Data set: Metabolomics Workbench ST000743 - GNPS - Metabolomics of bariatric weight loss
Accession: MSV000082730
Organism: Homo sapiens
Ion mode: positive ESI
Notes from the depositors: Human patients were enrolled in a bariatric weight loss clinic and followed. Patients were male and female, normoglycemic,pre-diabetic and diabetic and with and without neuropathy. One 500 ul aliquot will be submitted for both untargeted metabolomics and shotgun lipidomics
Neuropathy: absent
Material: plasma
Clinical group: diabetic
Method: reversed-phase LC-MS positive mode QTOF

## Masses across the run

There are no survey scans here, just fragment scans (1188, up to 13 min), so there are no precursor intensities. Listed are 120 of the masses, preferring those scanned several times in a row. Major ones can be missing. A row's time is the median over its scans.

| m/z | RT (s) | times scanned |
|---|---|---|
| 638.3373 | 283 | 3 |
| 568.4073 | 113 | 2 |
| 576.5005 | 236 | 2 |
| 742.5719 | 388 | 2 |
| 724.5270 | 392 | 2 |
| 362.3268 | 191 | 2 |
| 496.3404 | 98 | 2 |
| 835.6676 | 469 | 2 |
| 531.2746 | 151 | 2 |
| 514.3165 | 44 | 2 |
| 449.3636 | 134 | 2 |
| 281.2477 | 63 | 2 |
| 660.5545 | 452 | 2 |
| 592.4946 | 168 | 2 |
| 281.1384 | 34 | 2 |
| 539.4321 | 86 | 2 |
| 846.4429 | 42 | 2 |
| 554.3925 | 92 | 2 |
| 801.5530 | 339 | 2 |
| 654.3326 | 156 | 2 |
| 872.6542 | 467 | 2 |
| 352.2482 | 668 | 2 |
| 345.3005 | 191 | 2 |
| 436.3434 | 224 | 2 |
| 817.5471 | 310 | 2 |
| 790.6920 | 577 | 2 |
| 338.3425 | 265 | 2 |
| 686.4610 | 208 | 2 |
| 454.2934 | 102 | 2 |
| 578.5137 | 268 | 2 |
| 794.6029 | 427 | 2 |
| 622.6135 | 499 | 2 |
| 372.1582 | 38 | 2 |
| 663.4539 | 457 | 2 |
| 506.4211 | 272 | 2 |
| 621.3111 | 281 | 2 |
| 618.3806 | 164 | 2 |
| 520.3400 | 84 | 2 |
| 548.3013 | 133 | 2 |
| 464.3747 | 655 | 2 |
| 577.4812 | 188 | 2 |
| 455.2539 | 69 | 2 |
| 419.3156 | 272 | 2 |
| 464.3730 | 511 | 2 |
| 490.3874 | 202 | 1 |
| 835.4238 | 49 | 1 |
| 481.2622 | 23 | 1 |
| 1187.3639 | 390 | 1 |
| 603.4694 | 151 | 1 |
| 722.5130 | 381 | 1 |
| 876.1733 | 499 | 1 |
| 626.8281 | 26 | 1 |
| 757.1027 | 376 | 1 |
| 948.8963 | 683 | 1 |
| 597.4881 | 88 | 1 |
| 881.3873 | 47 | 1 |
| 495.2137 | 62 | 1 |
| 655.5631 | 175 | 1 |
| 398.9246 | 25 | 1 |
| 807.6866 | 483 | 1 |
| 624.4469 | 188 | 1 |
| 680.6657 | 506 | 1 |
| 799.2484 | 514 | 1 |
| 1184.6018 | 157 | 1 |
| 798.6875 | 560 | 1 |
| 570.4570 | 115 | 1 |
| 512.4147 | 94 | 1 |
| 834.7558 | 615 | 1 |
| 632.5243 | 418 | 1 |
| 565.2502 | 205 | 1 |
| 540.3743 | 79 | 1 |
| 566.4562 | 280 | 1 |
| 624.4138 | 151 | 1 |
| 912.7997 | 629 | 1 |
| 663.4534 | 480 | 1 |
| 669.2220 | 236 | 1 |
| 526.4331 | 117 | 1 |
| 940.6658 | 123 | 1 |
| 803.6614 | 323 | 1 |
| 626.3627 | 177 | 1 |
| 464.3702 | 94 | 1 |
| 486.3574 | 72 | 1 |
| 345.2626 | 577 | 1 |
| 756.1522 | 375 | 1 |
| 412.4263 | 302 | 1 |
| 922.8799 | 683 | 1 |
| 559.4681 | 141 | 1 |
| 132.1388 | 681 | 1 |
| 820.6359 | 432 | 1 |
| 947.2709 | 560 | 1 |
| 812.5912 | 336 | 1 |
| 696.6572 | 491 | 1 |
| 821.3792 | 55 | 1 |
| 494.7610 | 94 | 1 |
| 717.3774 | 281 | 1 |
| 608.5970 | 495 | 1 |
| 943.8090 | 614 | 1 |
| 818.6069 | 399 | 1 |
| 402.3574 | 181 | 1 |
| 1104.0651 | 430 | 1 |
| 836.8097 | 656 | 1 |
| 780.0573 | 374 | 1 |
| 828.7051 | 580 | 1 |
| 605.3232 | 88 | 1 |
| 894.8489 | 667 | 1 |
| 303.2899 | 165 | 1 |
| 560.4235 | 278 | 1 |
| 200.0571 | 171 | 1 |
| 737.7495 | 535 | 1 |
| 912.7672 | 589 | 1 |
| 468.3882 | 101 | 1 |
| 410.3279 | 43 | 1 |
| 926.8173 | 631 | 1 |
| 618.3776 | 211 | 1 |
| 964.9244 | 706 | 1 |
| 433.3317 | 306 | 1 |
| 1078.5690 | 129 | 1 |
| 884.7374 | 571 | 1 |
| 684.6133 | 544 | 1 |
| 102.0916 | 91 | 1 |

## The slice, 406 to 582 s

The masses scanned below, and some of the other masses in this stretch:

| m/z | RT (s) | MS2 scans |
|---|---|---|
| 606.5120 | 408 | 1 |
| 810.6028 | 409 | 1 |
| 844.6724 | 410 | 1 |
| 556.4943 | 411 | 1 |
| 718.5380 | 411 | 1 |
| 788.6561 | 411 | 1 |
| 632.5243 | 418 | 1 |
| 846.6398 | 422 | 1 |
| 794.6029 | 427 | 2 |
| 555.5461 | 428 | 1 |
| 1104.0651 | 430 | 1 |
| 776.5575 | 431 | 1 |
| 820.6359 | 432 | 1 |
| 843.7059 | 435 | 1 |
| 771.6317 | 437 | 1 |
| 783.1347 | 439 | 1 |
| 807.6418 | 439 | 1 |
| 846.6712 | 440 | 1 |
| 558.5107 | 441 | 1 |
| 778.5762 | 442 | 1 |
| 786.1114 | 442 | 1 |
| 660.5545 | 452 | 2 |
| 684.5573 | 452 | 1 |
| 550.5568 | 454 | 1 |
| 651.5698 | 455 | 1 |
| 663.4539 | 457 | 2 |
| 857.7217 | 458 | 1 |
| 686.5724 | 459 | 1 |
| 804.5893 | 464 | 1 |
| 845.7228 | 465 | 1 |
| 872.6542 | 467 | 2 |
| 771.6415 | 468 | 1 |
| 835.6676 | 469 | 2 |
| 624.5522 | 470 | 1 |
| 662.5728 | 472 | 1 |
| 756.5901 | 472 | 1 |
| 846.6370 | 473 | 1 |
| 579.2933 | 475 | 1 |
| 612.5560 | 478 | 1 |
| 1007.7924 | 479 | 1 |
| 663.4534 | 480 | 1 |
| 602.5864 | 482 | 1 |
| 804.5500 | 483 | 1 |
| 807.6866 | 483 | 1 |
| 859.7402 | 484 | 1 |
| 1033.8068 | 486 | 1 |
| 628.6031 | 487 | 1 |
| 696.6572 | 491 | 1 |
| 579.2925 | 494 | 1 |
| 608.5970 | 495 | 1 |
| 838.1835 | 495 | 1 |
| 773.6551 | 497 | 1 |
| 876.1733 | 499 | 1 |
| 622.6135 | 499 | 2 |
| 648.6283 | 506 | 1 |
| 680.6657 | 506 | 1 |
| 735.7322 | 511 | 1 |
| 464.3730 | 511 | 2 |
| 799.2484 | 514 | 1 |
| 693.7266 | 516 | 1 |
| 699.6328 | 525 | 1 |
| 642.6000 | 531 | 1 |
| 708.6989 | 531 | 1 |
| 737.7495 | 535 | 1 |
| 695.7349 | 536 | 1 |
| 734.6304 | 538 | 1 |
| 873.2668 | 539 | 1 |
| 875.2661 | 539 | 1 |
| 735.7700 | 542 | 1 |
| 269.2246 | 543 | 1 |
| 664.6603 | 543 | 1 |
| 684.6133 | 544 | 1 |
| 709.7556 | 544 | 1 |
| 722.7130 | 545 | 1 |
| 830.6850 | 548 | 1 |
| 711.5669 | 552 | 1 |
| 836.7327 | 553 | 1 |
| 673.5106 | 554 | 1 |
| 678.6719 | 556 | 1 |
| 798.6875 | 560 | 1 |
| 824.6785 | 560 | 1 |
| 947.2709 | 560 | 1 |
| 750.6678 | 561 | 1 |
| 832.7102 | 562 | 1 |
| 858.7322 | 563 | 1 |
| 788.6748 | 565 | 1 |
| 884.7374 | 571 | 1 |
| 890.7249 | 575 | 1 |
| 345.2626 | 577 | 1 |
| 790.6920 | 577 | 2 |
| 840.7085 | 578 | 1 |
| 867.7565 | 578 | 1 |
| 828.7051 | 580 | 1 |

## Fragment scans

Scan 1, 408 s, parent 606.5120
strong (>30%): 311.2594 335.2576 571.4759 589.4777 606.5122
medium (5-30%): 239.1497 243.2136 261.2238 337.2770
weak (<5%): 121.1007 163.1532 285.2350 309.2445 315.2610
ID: The fragments point to diacylglycerol: DG 16:1_18:3, C37H64O5, [M+NH4]+.
Fragment ions: m/z 311.2594 C19H35O3+ | m/z 335.2576 C21H35O3+ | m/z 606.5122 C37H68NO5+ precursor

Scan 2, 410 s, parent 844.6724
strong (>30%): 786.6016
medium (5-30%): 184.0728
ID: C48H95NO8P+; most likely C48H94NO8P as [M+H]+. No structure assigned. Confidence 0.82. Class: Glycerophospholipids.
Fragment ions: m/z 184.0728 C5H15NO4P+ | m/z 786.6016 C44H85NO8P+ loss of C4H10

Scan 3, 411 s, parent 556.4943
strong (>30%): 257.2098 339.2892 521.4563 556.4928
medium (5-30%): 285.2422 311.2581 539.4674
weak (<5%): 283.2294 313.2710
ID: DG 12:0_18:1, C33H62O5, [M+NH4]+; diacylglycerol by its class-specific fragments.
Fragment ions: m/z 257.2098 C15H29O3+ | m/z 285.2422 C17H33O3+ | m/z 311.2581 C19H35O3+ | m/z 339.2892 C21H39O3+ | m/z 521.4563 C33H61O4+ loss of H2O + NH3 | m/z 539.4674 C33H63O5+ loss of NH3 | m/z 556.4928 C33H66NO5+ precursor

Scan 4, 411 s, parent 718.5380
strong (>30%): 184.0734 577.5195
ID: Ion formula C39H77NO8P+; adduct and structure open. Confidence 0.99. Class: Glycerophospholipids.
Fragment ions: m/z 184.0734 C5H15NO4P+ | m/z 577.5195 C37H69O4+

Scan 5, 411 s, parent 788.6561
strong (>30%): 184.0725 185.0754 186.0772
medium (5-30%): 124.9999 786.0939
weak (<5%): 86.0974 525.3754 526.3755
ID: Lipid: PC O-37:1 (C45H90NO7P, [M+H]+).
Fragment ions: m/z 124.9999 C2H6O4P+ | m/z 184.0725 C5H15NO4P+

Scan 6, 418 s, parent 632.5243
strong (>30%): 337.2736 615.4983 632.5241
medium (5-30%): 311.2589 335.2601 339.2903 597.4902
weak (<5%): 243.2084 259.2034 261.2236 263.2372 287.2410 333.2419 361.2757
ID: Ion formula C39H70NO5+; adduct and structure open. Confidence 1.00. Class: Glycerolipids.
Fragment ions: m/z 263.2372 C18H31O+ | m/z 311.2589 C19H35O3+ | m/z 333.2419 C21H33O3+ | m/z 337.2736 C21H37O3+ | m/z 339.2903 C21H39O3+ | m/z 597.4902 C39H65O4+ loss of H2O + NH3 | m/z 615.4983 C39H67O5+ loss of NH3 | m/z 632.5241 C39H70NO5+ precursor

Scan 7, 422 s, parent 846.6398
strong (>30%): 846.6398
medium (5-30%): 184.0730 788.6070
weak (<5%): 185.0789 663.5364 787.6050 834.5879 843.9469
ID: ether phosphatidylcholine; PC O-42:7; C50H88NO7P; [M+H]+.
Fragment ions: m/z 184.0730 C5H15NO4P+ | m/z 788.6070 C48H85O6P+• | m/z 846.6398 C50H89NO7P+ precursor

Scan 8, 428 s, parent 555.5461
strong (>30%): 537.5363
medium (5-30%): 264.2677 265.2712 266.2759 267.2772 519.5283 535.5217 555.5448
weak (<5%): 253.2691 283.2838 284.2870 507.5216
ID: Losses from the precursor: H2O to 537.5363. Candidate ion formulas, none certain: C34H71N2O3+ 0.93. If right, neutral C34H70N2O3, [M+H]+. If C34H71N2O3+: fragments: 537.5363 C34H69N2O2+, 264.2677 C18H34N+. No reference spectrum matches.

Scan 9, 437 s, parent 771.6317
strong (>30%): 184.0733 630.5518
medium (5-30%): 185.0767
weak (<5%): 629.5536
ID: A weak lead: SM 39:2;O2, C44H87N2O6P, [M+H]+. Confidence 0.55.
Fragment ions: m/z 184.0733 C5H15NO4P+

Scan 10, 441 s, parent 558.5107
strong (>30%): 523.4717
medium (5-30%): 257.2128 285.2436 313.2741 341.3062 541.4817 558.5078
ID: Level 3: DG 30:0 | C33H64O5 | [M+NH4]+.
Fragment ions: m/z 257.2128 C18H27N+• | m/z 285.2436 C17H33O3+ | m/z 313.2741 C19H37O3+ | m/z 341.3062 C21H41O3+ | m/z 523.4717 C33H63O4+ loss of H2O + NH3 | m/z 541.4817 C33H65O5+ loss of NH3 | m/z 558.5078 C33H68NO5+ precursor

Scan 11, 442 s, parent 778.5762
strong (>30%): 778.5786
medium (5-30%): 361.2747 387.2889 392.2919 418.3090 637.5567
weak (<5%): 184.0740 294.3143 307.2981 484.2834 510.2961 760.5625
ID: Ion formula C45H81NO7P+; adduct and structure open. Confidence 1.00. Class: Glycerophospholipids.
Fragment ions: m/z 184.0740 C5H15NO4P+ | m/z 361.2747 C23H37O3+ | m/z 387.2889 C25H39O3+ | m/z 392.2919 C20H43NO4P+ | m/z 484.2834 C25H43NO6P+ | m/z 510.2961 C27H45NO6P+ | m/z 637.5567 C43H73O3+ | m/z 760.5625 C45H79NO6P+ loss of H2O | m/z 778.5786 C45H81NO7P+ precursor

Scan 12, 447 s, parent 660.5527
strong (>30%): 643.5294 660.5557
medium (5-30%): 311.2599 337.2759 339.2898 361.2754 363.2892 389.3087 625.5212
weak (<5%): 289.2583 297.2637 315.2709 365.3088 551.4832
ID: Ion formula C41H74NO5+; adduct and structure open. Confidence 1.00. Class: Glycerolipids.
Fragment ions: m/z 311.2599 C19H35O3+ | m/z 337.2759 C24H35N+• | m/z 339.2898 C21H39O3+ | m/z 361.2754 C23H37O3+ | m/z 363.2892 C23H39O3+ | m/z 625.5212 C41H69O4+ loss of H2O + NH3 | m/z 643.5294 C41H71O5+ loss of NH3 | m/z 660.5557 C41H74NO5+ precursor

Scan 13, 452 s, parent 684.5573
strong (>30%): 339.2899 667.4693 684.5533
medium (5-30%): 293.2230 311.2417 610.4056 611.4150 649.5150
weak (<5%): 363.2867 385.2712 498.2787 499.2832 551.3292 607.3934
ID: diacylglycerol; DG 18:1_22:6; C43H70O5; [M+NH4]+.
Fragment ions: m/z 339.2899 C21H39O3+ | m/z 684.5533 C43H74NO5+ precursor

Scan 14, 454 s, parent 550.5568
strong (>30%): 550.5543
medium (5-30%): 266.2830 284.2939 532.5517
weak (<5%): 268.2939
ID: C36H72NO2+; most likely C36H71NO2 as [M+H]+. No structure assigned. Confidence 0.77.
Chance of each structure for C36H71NO2 [M+H]+: N-[(E,2S,3R)-3-hydroxyoctadec-4-en-2-yl]octadecanamide, CCCCCCCCCCCCCC=CC(O)C(C)NC(=O)CCCCCCCCCCCCCCCCC 0.06 | none of these 0.94
Fragment ions: m/z 266.2830 C18H36N+ | m/z 284.2939 C18H38NO+ | m/z 550.5543 C36H72NO2+ precursor

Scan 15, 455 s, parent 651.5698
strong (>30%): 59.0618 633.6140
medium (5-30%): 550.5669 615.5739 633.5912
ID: Reads as inorganic or metal-containing ion. Confidence 0.65.

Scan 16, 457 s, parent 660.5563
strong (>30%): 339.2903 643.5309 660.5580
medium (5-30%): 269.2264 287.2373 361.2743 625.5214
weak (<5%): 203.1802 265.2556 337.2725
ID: DG 18:1_20:4, C41H70O5, [M+NH4]+; diacylglycerol by its class-specific fragments.
Fragment ions: m/z 203.1802 C15H23+ | m/z 269.2264 C20H29+ | m/z 287.2373 C20H31O+ | m/z 339.2903 C21H39O3+ | m/z 361.2743 C23H37O3+ | m/z 625.5214 C41H69O4+ loss of H2O + NH3 | m/z 643.5309 C41H71O5+ loss of NH3 | m/z 660.5580 C41H74NO5+ precursor

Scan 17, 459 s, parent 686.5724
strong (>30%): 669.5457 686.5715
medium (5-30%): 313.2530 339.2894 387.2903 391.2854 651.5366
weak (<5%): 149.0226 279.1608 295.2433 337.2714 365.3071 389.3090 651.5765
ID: Lipid: DG 18:1_22:5 (C43H72O5, [M+NH4]+). Double-bond positions are not determined.
Fragment ions: m/z 149.0226 C8H5O3+ | m/z 295.2433 C22H31+ | m/z 313.2530 C22H33O+ | m/z 339.2894 C21H39O3+ | m/z 387.2903 C25H39O3+ | m/z 391.2854 C24H39O4+ | m/z 651.5366 C43H71O4+ loss of H2O + NH3 | m/z 669.5457 C43H73O5+ loss of NH3 | m/z 686.5715 C43H76NO5+ precursor

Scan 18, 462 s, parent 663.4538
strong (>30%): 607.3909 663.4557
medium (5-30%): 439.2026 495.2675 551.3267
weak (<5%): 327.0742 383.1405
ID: C42H63O4P, seen as [M+H]+. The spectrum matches Tris(2,4-di-tert-butylphenyl)phosphate, CC(C)(C)c1ccc(OP(=O)(Oc2ccc(C(C)(C)C)cc2C(C)(C)C)Oc2ccc(C(C)(C)C)cc2C(C)(C)C)c(C(C)(C)C)c1 (MSI level 2). Compound class: Organic acids and derivatives / Organic phosphoric acids and derivatives.
Fragment ions: m/z 383.1405 C22H24O4P+ | m/z 439.2026 C26H32O4P+ | m/z 495.2675 C30H40O4P+ | m/z 551.3267 C34H48O4P+ | m/z 607.3909 C38H56O4P+ loss of C4H8 | m/z 663.4557 C42H64O4P+ precursor

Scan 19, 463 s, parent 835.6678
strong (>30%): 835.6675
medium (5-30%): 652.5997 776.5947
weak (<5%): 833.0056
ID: [M+Na]+ of SM 42:2;O2, C47H93N2O6P. Confidence 0.99.
Fragment ions: m/z 776.5947 C44H84NNaO6P+ loss of C3H9N | m/z 835.6675 C47H93N2NaO6P+ precursor

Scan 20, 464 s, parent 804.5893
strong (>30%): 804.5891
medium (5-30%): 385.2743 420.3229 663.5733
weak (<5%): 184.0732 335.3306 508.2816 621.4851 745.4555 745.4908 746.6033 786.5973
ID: Ion formula C47H83NO7P+; adduct and structure open. Confidence 0.95. Class: Glycerophospholipids.
Fragment ions: m/z 184.0732 C5H15NO4P+ | m/z 335.3306 C23H43O+ | m/z 385.2743 C25H37O3+ | m/z 420.3229 C22H47NO4P+ | m/z 508.2816 C27H43NO6P+ | m/z 663.5733 C45H75O3+ | m/z 804.5891 C47H83NO7P+ precursor

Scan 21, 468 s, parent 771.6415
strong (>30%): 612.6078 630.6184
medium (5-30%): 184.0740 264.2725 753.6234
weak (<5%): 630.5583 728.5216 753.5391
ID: Ion formula C44H88N2O6P+; adduct and structure open. Confidence 0.97. Class: Organic phosphoric acids and derivatives.
Fragment ions: m/z 184.0740 C5H15NO4P+ | m/z 612.6078 C42H78NO+ | m/z 630.5583 C37H77NO4P+ | m/z 630.6184 C42H80NO2+ | m/z 753.6234 C44H86N2O5P+ loss of H2O

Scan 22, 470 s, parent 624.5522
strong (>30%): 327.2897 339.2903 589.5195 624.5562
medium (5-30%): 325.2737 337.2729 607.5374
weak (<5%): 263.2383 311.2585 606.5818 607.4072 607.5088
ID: C38H74NO5+; most likely C38H70O5 as [M+NH4]+. No structure assigned. Confidence 0.98. Class: Glycerolipids.
Fragment ions: m/z 325.2737 C20H37O3+ | m/z 327.2897 C20H39O3+ | m/z 337.2729 C21H37O3+ | m/z 339.2903 C21H39O3+ | m/z 589.5195 C38H69O4+ loss of H2O + NH3 | m/z 624.5562 C38H74NO5+ precursor

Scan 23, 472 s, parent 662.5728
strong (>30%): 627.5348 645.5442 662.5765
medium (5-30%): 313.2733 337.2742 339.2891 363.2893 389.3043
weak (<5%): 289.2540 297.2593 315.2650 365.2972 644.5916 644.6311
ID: DG 38:4, C41H72O5, [M+NH4]+; diacylglycerol by its class-specific fragments. Only the total of carbons and double bonds is known.
Fragment ions: m/z 289.2540 C20H33O+ | m/z 297.2593 C22H33+ | m/z 313.2733 C19H37O3+ | m/z 337.2742 C21H37O3+ | m/z 339.2891 C21H39O3+ | m/z 363.2893 C23H39O3+ | m/z 389.3043 C25H41O3+ | m/z 627.5348 C41H71O4+ loss of H2O + NH3 | m/z 645.5442 C41H73O5+ loss of NH3 | m/z 662.5765 C41H76NO5+ precursor

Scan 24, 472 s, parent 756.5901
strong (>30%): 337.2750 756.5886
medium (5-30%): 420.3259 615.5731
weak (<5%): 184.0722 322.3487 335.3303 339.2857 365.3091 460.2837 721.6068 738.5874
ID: C43H83NO7P+; most likely C43H82NO7P as [M+H]+. No structure assigned. Confidence 0.99. Class: Glycerophospholipids.
Fragment ions: m/z 335.3303 C23H43O+ | m/z 337.2750 C21H37O3+ | m/z 420.3259 C22H47NO4P+ | m/z 460.2837 C23H43NO6P+ | m/z 615.5731 C41H75O3+ | m/z 756.5886 C43H83NO7P+ precursor

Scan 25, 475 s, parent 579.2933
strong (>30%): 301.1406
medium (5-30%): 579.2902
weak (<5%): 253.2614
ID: Ion formula C32H44NaO8+; adduct and structure open. Confidence 0.93.
Fragment ions: m/z 301.1406 C16H22NaO4+ | m/z 579.2902 C32H44NaO8+ precursor

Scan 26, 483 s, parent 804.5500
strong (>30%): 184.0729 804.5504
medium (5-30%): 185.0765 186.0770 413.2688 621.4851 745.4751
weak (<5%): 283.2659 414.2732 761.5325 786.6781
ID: Ion formula probably C44H80NNaO8P+. Confidence 0.73. Class: Glycerophospholipids.
Fragment ions: m/z 413.2688 C26H37O4+ | m/z 414.2732 C20H42NNaO4P+ | m/z 745.4751 C41H71NaO8P+ loss of C3H9N | m/z 804.5504 C44H80NNaO8P+ precursor

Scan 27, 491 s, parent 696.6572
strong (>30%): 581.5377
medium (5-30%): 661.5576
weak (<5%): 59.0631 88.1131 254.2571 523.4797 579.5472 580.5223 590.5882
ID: Reads as inorganic or metal-containing ion. Confidence 0.80.

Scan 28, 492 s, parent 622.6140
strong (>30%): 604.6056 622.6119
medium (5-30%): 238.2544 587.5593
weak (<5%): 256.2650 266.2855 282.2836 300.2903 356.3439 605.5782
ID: Level 3: related to Cer 40:0;O2, with -H2 (-2.0157 Da). (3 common, 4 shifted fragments) Likely C40H79NO3, observed as [M+H]+. The link is tentative.
Fragment ions: m/z 238.2544 C16H32N+ | m/z 256.2650 C16H34NO+ | m/z 266.2855 C18H36N+ | m/z 300.2903 C18H38NO2+ | m/z 604.6056 C40H78NO2+ loss of H2O | m/z 622.6119 C40H80NO3+ precursor

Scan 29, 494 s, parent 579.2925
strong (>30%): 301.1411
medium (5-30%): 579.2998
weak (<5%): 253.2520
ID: Ion formula C32H44NaO8+; adduct and structure open. Confidence 0.94.
Fragment ions: m/z 301.1411 C16H22NaO4+ | m/z 579.2998 C32H44NaO8+ precursor

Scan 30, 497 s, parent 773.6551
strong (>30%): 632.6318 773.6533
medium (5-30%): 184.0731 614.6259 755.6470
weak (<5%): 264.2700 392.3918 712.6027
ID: Ion formula C44H90N2O6P+; adduct and structure open. Confidence 1.00. Class: Organic phosphoric acids and derivatives.
Fragment ions: m/z 184.0731 C5H15NO4P+ | m/z 264.2700 C18H34N+ | m/z 614.6259 C42H80NO+ | m/z 632.6318 C42H82NO2+ | m/z 755.6470 C44H88N2O5P+ loss of H2O | m/z 773.6533 C44H90N2O6P+ precursor

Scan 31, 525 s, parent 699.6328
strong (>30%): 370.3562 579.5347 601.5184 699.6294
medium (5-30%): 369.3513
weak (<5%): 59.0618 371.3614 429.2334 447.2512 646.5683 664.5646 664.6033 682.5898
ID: Reads as inorganic or metal-containing ion. Confidence 0.80.

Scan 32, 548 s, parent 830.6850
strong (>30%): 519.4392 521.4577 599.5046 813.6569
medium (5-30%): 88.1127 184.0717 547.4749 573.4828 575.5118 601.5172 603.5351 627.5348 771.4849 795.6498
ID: Losses from the precursor: NH3 to 813.6569. Small ions: 88.1127 C5H14N+. No formula scored well. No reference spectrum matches.

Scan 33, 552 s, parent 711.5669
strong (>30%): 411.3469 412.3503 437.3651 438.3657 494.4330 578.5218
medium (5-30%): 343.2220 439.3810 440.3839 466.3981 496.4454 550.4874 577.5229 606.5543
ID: Ion formula probably C47H76NaO3+. This ion alone may not settle the call.

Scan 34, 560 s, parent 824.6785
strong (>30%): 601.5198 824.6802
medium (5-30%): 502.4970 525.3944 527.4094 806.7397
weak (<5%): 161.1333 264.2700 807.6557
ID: Ion formula probably C52H90NO6+.
Fragment ions: m/z 161.1333 C12H17+ | m/z 264.2700 C18H34N+ | m/z 502.4970 C34H64NO+ | m/z 525.3944 C34H53O4+ | m/z 527.4094 C34H55O4+ | m/z 601.5198 C39H69O4+ | m/z 824.6802 C52H90NO6+ precursor

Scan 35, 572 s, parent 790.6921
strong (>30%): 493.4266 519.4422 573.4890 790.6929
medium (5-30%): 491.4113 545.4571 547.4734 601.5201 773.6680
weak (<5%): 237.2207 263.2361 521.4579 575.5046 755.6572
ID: [M+NH4]+ of TG 46:3, C49H88O6 (rule-based lipid annotation).
Fragment ions: m/z 263.2361 C18H31O+ | m/z 491.4113 C31H55O4+ | m/z 493.4266 C31H57O4+ | m/z 519.4422 C33H59O4+ | m/z 545.4571 C35H61O4+ | m/z 547.4734 C35H63O4+ | m/z 573.4890 C37H65O4+ | m/z 601.5201 C39H69O4+ | m/z 773.6680 C49H89O6+ loss of NH3 | m/z 790.6929 C49H92NO6+ precursor

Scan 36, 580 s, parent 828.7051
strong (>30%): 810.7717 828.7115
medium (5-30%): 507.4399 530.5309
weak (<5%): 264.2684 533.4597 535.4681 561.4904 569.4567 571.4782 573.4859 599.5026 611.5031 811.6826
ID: Ion formula probably C52H94NO6+.

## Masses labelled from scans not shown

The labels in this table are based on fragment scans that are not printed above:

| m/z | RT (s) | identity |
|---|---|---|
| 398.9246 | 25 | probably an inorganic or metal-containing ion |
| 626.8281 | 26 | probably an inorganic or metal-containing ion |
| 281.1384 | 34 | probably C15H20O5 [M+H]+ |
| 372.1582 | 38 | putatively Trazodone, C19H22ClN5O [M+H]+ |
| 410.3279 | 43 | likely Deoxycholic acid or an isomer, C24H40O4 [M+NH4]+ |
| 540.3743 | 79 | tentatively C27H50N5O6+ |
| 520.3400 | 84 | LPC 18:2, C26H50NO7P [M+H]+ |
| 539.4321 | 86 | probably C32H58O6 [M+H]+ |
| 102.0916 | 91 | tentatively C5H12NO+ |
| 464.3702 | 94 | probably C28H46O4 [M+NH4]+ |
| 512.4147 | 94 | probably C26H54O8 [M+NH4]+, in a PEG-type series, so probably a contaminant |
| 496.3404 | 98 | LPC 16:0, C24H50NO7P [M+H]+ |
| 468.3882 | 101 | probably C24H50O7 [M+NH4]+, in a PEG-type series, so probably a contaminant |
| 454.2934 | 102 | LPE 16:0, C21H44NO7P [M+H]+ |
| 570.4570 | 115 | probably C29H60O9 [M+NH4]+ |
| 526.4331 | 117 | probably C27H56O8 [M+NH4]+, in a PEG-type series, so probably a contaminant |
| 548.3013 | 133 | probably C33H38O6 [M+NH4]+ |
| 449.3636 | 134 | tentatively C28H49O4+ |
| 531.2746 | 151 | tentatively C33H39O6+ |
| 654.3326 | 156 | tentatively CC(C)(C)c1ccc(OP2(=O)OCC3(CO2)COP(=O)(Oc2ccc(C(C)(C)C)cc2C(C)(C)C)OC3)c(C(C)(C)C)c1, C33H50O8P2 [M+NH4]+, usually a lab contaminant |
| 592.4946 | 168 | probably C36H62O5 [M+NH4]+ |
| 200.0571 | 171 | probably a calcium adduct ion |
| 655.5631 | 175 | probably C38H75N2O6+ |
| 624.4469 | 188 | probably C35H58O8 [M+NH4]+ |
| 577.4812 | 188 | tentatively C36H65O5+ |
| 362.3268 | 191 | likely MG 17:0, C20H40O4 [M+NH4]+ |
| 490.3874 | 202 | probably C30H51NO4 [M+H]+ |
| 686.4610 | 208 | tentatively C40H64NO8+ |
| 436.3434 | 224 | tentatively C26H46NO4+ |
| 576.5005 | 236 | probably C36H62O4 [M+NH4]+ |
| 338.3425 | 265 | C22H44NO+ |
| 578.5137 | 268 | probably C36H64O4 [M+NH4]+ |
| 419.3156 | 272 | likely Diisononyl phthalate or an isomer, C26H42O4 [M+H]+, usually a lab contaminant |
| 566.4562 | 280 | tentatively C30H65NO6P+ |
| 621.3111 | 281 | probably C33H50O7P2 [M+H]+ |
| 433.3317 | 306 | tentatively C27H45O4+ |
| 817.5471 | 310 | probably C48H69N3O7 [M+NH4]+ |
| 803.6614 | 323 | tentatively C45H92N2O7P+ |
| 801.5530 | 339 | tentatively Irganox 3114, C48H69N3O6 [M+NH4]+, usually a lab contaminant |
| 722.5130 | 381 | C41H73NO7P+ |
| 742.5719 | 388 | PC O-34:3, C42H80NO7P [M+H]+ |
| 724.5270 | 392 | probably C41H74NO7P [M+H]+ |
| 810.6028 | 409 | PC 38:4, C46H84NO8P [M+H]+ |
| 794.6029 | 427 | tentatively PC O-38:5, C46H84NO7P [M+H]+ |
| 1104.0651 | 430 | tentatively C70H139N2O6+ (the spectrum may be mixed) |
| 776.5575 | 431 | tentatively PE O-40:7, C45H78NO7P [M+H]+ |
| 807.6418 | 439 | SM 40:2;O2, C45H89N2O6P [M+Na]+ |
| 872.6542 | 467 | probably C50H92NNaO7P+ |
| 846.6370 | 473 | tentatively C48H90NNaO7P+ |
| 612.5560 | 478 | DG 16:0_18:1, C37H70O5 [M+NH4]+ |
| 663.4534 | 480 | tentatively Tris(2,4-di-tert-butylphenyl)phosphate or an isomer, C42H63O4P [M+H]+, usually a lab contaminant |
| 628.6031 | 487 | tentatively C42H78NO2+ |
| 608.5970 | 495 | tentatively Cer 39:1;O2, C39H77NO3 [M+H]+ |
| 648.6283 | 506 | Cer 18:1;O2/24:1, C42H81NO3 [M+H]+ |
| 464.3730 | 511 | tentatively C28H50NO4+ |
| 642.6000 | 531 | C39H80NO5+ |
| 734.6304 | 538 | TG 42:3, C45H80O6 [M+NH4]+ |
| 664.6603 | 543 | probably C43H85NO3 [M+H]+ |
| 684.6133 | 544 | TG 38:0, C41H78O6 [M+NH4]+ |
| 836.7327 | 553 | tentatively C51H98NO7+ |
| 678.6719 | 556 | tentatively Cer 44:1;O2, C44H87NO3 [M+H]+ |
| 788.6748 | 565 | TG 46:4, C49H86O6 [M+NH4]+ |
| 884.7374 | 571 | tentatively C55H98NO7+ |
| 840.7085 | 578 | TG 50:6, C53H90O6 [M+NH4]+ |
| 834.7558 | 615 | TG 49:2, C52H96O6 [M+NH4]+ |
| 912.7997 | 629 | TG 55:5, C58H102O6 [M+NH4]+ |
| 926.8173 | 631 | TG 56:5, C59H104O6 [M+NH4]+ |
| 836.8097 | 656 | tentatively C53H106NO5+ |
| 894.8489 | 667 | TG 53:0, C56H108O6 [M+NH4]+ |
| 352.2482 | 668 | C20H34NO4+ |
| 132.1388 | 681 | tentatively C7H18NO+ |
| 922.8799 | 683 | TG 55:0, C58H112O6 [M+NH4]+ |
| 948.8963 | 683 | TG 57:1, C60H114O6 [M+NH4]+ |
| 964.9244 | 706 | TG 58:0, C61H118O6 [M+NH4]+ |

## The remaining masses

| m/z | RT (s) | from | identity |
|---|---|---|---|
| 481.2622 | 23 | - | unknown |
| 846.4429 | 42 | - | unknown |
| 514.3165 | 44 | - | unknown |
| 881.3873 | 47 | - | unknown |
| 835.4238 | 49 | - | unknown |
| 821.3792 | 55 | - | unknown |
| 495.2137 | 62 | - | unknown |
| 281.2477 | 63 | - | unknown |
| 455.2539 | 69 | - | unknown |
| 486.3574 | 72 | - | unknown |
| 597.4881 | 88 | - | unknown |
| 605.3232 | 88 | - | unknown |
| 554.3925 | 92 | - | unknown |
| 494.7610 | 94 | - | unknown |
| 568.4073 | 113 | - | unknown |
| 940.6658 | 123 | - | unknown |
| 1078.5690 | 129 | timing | probably [2M+NH4]+ of the molecule that gives 548.3013 (C33H38O6) |
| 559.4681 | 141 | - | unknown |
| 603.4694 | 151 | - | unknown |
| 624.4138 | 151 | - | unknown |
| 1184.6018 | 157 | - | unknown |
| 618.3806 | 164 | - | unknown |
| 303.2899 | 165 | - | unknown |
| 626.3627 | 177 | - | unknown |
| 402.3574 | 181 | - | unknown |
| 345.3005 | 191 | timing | probably [M+H]+ of the molecule that gives 362.3268 (likely MG 17:0) |
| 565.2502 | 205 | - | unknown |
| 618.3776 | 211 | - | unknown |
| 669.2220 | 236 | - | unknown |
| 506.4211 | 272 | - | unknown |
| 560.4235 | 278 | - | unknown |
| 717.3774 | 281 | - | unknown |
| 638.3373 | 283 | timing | probably [M+NH4]+ of the molecule that gives 621.3111 (C33H50O7P2) |
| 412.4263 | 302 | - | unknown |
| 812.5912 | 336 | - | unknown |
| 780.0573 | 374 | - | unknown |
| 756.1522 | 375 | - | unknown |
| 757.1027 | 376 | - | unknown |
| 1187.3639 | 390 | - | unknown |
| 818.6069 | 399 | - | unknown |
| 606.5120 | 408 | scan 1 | DG 16:1_18:3, C37H64O5 [M+NH4]+ |
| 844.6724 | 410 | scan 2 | probably C48H94NO8P [M+H]+ |
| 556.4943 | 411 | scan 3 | DG 12:0_18:1, C33H62O5 [M+NH4]+ |
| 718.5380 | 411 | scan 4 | C39H77NO8P+ |
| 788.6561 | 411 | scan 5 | PC O-37:1, C45H90NO7P [M+H]+ |
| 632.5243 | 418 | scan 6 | C39H70NO5+ |
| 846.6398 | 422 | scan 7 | PC O-42:7, C50H88NO7P [M+H]+ |
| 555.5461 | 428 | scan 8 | unknown |
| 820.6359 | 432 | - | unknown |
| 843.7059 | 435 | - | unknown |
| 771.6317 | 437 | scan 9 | tentatively SM 39:2;O2, C44H87N2O6P [M+H]+ |
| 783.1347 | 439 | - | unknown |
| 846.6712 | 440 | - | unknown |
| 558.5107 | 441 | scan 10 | DG 30:0, C33H64O5 [M+NH4]+ |
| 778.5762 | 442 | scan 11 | C45H81NO7P+ |
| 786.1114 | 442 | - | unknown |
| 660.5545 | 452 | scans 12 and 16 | DG 18:1_20:4, C41H70O5 [M+NH4]+ |
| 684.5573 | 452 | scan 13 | DG 18:1_22:6, C43H70O5 [M+NH4]+ |
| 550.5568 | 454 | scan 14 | probably C36H71NO2 [M+H]+ |
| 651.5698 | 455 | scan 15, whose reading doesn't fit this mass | unknown |
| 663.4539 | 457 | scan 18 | putatively Tris(2,4-di-tert-butylphenyl)phosphate, C42H63O4P [M+H]+, usually a lab contaminant |
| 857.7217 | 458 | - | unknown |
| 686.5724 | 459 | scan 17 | DG 18:1_22:5, C43H72O5 [M+NH4]+ |
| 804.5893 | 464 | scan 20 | C47H83NO7P+ |
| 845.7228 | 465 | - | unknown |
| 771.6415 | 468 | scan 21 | C44H88N2O6P+ |
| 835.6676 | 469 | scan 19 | SM 42:2;O2, C47H93N2O6P [M+Na]+ |
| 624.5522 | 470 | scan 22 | probably C38H70O5 [M+NH4]+ |
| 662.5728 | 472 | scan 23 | DG 38:4, C41H72O5 [M+NH4]+ |
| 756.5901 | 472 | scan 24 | probably C43H82NO7P [M+H]+ |
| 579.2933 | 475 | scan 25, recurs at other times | C32H44NaO8+ (perhaps background, or a peak's tail) |
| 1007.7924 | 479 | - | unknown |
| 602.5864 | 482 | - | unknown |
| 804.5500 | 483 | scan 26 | tentatively C44H80NNaO8P+ |
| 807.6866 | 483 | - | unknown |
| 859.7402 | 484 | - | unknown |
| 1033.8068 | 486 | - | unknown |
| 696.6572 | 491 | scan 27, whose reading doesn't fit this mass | unknown |
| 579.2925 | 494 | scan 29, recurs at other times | C32H44NaO8+ (perhaps background, or a peak's tail) |
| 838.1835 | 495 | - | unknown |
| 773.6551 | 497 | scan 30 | C44H90N2O6P+ |
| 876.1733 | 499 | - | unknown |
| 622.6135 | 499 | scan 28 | probably C40H79NO3 [M+H]+ |
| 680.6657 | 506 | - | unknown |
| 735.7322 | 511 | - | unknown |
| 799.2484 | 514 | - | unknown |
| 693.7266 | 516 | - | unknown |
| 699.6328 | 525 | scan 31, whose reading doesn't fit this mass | unknown |
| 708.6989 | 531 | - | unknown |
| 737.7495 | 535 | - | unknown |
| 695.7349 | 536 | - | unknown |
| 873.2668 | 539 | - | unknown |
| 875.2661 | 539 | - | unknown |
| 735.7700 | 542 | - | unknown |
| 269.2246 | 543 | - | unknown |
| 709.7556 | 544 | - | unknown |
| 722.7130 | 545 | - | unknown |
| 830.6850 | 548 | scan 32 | unknown |
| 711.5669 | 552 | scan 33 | tentatively C47H76NaO3+ |
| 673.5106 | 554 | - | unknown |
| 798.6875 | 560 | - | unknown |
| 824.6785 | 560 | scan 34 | tentatively C52H90NO6+ |
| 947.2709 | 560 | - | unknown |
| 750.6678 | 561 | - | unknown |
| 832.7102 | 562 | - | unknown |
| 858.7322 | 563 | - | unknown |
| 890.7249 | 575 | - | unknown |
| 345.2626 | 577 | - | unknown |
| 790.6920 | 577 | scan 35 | TG 46:3, C49H88O6 [M+NH4]+ |
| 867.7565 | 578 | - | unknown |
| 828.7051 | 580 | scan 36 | tentatively C52H94NO6+ |
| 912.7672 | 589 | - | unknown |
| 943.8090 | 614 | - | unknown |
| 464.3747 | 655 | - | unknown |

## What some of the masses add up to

- At 133 s, 2 masses probably come from one molecule, C33H38O6: 548.3013 [M+NH4]+ and 1078.5690 [2M+NH4]+.
- At 191 s, 2 masses probably come from one molecule, likely MG 17:0 (C20H40O4): 362.3268 [M+NH4]+ and 345.3005 [M+H]+.
- At 281 s, 2 masses probably come from one molecule, C33H50O7P2: 621.3111 [M+H]+ and 638.3373 [M+NH4]+.